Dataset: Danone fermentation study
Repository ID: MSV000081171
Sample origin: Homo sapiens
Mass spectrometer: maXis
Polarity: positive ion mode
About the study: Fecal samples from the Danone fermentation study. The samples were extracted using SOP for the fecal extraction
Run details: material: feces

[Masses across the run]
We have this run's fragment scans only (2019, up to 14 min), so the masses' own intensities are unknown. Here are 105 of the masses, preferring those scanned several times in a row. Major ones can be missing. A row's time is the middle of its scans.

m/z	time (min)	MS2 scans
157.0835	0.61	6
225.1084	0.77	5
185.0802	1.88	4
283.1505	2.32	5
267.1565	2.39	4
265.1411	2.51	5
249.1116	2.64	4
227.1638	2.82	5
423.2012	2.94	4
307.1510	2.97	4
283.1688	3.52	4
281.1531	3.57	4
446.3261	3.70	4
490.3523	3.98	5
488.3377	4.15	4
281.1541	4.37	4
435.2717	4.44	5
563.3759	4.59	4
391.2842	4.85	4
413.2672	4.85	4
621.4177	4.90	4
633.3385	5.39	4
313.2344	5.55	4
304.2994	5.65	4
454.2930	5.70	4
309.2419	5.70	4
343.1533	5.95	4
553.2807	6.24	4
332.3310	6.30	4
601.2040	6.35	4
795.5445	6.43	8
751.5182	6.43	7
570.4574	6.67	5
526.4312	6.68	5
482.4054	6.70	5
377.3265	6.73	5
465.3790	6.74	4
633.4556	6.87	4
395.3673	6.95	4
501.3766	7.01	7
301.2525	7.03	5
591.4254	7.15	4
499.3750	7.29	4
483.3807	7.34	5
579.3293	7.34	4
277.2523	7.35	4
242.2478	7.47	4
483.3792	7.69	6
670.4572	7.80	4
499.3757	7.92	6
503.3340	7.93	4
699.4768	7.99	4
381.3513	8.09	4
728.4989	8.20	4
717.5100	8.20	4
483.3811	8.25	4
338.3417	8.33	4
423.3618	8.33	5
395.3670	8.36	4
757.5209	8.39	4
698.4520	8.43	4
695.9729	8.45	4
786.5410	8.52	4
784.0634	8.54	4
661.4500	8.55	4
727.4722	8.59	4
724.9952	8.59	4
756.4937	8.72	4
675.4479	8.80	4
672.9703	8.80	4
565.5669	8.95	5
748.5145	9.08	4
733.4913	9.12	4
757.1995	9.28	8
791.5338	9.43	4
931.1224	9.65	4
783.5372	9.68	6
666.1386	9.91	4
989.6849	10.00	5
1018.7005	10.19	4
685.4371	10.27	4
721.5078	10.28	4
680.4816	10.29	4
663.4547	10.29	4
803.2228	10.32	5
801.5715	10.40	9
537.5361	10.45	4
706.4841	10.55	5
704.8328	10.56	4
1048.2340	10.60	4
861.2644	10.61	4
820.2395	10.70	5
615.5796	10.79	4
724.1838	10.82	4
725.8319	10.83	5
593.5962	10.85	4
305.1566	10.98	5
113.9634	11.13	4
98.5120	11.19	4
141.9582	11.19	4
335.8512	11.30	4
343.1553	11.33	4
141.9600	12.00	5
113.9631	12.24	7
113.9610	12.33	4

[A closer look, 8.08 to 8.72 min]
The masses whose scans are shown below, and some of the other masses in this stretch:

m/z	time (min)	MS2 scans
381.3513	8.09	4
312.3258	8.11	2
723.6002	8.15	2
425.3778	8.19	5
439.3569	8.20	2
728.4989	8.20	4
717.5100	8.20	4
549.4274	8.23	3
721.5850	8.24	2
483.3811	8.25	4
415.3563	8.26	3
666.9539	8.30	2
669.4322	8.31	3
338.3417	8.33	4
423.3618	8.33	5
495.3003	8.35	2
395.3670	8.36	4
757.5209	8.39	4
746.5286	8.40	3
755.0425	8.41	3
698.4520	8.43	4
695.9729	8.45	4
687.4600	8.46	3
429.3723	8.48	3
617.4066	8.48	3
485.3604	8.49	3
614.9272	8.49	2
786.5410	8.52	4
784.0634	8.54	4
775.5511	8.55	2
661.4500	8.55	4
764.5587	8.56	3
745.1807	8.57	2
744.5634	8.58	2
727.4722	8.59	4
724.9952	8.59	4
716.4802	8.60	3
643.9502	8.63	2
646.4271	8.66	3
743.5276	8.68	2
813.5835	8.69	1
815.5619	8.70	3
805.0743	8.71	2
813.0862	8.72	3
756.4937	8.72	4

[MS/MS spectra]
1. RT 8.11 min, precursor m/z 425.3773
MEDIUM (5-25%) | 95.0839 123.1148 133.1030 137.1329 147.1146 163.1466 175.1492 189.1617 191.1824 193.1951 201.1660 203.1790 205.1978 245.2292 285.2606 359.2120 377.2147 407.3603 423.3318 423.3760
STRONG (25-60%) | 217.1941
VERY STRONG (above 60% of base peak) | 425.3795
The ion is C30H49O+.

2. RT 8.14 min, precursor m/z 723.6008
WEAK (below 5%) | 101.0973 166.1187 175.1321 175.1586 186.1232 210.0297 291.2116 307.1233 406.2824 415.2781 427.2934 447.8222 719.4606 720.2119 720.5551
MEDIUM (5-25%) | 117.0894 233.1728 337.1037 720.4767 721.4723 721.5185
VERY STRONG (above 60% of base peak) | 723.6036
Ion formula probably C44H80N2NaO4+. This ion alone may not settle the call.

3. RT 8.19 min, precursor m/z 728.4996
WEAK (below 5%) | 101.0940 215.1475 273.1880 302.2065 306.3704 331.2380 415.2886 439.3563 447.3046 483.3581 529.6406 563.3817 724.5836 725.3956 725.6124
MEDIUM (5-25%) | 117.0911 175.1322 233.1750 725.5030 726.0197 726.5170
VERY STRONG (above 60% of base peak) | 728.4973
By mass alone: 117.0911 C6H13O2+.

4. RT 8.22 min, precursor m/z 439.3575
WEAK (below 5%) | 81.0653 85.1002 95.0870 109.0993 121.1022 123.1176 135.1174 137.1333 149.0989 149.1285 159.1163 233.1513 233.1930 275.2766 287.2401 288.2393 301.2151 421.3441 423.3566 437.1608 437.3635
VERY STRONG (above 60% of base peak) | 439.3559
The ion is C30H47O2+.

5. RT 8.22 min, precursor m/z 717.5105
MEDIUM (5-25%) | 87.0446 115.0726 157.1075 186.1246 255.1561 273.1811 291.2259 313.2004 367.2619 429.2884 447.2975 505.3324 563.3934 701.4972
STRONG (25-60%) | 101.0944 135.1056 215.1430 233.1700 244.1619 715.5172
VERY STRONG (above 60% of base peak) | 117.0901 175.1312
By mass alone: 157.1075 C6H13N4O+, 87.0446 C4H7O2+.

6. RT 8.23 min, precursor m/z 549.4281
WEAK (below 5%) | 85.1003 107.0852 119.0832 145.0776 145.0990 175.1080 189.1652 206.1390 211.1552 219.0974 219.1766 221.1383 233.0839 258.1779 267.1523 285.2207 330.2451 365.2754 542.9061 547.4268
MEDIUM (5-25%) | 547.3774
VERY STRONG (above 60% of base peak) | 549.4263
By mass alone: 107.0852 C8H11+, 85.1003 C6H13+.

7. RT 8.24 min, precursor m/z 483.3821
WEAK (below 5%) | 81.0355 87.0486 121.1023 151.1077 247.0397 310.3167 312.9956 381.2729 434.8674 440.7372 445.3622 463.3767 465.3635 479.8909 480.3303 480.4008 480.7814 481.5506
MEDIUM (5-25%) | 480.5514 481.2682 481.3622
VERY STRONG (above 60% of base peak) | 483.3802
Ion formula probably C32H51O3+. A better scan would help confirm this.

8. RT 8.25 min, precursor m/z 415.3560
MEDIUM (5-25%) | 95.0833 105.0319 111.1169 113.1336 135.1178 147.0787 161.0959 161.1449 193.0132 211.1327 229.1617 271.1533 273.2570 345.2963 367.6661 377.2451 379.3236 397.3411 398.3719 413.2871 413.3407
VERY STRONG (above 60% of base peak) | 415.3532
By mass alone: 111.1169 C8H15+.

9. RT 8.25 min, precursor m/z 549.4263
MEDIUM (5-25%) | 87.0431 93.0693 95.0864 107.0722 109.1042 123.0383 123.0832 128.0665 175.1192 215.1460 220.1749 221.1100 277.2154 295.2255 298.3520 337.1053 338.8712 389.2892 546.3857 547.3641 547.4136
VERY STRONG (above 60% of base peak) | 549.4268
By mass alone: 93.0693 C7H9+, 87.0431 C4H7O2+.

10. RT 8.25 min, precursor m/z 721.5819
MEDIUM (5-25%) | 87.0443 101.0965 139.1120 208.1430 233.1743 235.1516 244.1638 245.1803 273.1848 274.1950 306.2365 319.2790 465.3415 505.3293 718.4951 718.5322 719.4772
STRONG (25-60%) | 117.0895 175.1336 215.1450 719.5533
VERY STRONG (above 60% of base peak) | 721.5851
By mass alone: 139.1120 C9H15O+, 101.0965 C6H13O+, 87.0443 C4H7O2+.

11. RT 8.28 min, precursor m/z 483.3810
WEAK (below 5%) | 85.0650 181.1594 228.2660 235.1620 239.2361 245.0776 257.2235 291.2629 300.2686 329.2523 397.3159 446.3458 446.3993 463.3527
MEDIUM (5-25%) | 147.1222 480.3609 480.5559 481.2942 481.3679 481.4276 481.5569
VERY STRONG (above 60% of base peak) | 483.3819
Ion formula probably C32H51O3+. A better scan would help confirm this.

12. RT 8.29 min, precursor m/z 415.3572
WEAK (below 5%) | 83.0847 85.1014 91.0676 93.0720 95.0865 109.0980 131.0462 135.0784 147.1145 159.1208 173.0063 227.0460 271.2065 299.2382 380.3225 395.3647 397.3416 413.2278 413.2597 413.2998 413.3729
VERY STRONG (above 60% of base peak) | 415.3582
Ion formula probably C28H47O2+.

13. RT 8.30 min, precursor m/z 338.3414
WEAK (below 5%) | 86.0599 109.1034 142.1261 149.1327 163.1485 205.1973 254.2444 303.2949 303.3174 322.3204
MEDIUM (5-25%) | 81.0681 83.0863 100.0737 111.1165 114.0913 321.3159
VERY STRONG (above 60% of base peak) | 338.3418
Tentatively the lipid FA 22:1 amide (C22H43NO, [M+H]+). Confidence 0.65.
Annotated peaks: 83.0863: C6H11+; 86.0599: C4H8NO+; 111.1165: C8H15+; 114.0913: C6H12NO+; 149.1327: C11H17+; 163.1485: C12H19+; 321.3159: C22H41O+ loss of NH3; 338.3418: C22H44NO+ precursor

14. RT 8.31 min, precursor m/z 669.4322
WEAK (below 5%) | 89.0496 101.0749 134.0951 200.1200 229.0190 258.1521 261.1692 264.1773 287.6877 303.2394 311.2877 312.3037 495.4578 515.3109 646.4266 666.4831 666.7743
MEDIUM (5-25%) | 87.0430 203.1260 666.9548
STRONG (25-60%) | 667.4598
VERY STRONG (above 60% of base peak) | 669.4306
By mass alone: 87.0430 C4H7O2+.

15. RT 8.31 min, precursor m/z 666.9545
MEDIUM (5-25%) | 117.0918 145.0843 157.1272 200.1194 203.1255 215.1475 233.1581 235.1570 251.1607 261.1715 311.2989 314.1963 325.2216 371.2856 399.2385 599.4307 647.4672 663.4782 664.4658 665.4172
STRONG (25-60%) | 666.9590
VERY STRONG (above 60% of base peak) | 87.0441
By mass alone: 117.0918 C6H13O2+, 87.0441 C4H7O2+.

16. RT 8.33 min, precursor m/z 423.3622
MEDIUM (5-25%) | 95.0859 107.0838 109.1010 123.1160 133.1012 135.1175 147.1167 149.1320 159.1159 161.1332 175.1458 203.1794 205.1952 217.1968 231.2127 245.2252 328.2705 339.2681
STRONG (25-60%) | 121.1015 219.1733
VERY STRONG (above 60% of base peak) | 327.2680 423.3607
Likely formula C30H46O ([M+H]+, ion C30H47O+). Confidence 0.82.
Annotated peaks: 95.0859: C7H11+; 109.1010: C8H13+; 121.1015: C9H13+; 123.1160: C9H15+; 133.1012: C10H13+; 135.1175: C10H15+; 147.1167: C11H15+; 149.1320: C11H17+; 159.1159: C12H15+; 161.1332: C12H17+; 203.1794: C15H23+; 205.1952: C15H25+; 219.1733: C15H23O+; 245.2252: C18H29+; 327.2680: C23H35O+ loss of C7H12; 339.2681: C24H35O+ loss of C6H12; 423.3607: C30H47O+ precursor

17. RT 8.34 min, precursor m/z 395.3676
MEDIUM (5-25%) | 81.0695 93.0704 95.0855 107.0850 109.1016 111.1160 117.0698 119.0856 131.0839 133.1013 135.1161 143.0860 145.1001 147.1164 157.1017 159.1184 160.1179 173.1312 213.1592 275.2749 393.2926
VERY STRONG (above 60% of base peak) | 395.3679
Ion formula probably C29H47+. Confidence 0.88. Class: Steroids and steroid derivatives.
Possible structures (probability): Ikshusterol, CCC(CCC(C)C1CCC2C3C(O)C=C4CC(O)CCC4(C)C3CCC12C)C(C)C as [M+H-2H2O]+: 0.19; Stigmast-4-ene-3,6-diol, CCC(CCC(C)C1CCC2C3CC(O)C4=CC(O)CCC4(C)C3CCC12C)C(C)C as [M+H-2H2O]+: 0.04; CCC(CCC(C)C1CCC2C3C=CC4=CC=CCC4(C)C3CCC12C)C(C)C as [M+H]+: 0.04; none of these: 0.73
Annotated peaks: 81.0695: C6H9+; 93.0704: C7H9+; 95.0855: C7H11+; 107.0850: C8H11+; 109.1016: C8H13+; 111.1160: C8H15+; 117.0698: C9H9+; 119.0856: C9H11+; 133.1013: C10H13+; 135.1161: C10H15+; 143.0860: C11H11+; 145.1001: C11H13+; 147.1164: C11H15+; 157.1017: C12H13+; 395.3679: C29H47+ precursor

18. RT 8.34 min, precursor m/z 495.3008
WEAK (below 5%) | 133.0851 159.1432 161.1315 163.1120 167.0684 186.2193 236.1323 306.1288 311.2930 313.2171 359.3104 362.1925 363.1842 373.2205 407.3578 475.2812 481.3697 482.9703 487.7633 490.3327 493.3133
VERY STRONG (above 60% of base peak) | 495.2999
The ion is C29H45NaO3P+. This ion alone may not settle the call.

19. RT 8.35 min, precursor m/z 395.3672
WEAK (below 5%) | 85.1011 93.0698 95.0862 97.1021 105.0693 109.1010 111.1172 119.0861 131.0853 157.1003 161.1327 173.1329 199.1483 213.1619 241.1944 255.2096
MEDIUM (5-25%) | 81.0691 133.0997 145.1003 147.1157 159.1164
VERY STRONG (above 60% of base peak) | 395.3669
Ion formula probably C29H47+. Confidence 0.88. Class: Steroids and steroid derivatives.
Possible structures (probability): Ikshusterol, CCC(CCC(C)C1CCC2C3C(O)C=C4CC(O)CCC4(C)C3CCC12C)C(C)C as [M+H-2H2O]+: 0.19; Stigmast-4-ene-3,6-diol, CCC(CCC(C)C1CCC2C3CC(O)C4=CC(O)CCC4(C)C3CCC12C)C(C)C as [M+H-2H2O]+: 0.04; CCC(CCC(C)C1CCC2C3C=CC4=CC=CCC4(C)C3CCC12C)C(C)C as [M+H]+: 0.04; none of these: 0.73
Annotated peaks: 81.0691: C6H9+; 85.1011: C6H13+; 93.0698: C7H9+; 95.0862: C7H11+; 105.0693: C8H9+; 109.1010: C8H13+; 111.1172: C8H15+; 119.0861: C9H11+; 131.0853: C10H11+; 145.1003: C11H13+; 147.1157: C11H15+; 157.1003: C12H13+; 159.1164: C12H15+; 161.1327: C12H17+; 173.1329: C13H17+; 199.1483: C15H19+; 241.1944: C18H25+; 255.2096: C19H27+; 395.3669: C29H47+ precursor

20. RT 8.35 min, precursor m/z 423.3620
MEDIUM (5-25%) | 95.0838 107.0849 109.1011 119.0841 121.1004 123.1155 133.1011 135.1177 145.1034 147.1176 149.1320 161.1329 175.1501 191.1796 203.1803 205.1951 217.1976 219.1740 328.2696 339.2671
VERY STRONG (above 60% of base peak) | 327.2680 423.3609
Likely formula C30H46O ([M+H]+, ion C30H47O+). Confidence 0.83.
Annotated peaks: 107.0849: C8H11+; 109.1011: C8H13+; 121.1004: C9H13+; 133.1011: C10H13+; 147.1176: C11H15+; 149.1320: C11H17+; 161.1329: C12H17+; 191.1796: C14H23+; 203.1803: C15H23+; 205.1951: C15H25+; 219.1740: C15H23O+; 327.2680: C23H35O+ loss of C7H12; 339.2671: C24H35O+ loss of C6H12; 423.3609: C30H47O+ precursor

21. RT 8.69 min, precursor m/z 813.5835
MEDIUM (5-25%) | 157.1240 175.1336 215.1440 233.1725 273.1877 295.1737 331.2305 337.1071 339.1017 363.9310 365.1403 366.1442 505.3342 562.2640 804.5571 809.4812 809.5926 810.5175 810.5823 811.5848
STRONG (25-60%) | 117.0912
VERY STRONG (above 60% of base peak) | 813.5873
By mass alone: 117.0912 C6H13O2+.

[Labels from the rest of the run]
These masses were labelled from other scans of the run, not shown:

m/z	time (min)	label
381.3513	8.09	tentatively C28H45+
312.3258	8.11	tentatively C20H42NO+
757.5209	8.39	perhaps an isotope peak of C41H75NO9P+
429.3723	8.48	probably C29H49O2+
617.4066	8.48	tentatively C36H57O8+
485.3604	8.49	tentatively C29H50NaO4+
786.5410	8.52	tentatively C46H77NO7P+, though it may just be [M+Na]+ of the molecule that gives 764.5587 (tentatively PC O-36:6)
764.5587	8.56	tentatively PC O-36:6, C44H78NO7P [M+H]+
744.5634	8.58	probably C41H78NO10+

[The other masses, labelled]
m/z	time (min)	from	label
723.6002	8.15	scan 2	tentatively C44H80N2NaO4+
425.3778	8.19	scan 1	probably C30H49O+
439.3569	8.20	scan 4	probably C30H47O2+
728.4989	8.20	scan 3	no label
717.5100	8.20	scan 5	no label
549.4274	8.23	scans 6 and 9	no label
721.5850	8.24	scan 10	no label
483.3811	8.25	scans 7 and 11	tentatively C32H51O3+
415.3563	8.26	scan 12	tentatively C28H47O2+
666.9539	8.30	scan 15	no label
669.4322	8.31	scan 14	no label
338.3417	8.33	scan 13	tentatively FA 22:1 amide, C22H43NO [M+H]+, usually a lab contaminant
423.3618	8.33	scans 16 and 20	probably C30H46O [M+H]+
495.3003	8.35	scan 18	probably C29H45NaO3P+
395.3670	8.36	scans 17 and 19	tentatively C29H47+
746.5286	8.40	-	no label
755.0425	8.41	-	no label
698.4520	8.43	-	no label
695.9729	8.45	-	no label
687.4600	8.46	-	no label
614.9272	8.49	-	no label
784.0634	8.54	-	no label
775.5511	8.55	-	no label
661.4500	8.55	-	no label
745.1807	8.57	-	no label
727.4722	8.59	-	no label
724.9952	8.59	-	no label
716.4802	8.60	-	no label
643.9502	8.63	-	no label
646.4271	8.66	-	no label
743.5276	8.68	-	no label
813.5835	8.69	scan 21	no label
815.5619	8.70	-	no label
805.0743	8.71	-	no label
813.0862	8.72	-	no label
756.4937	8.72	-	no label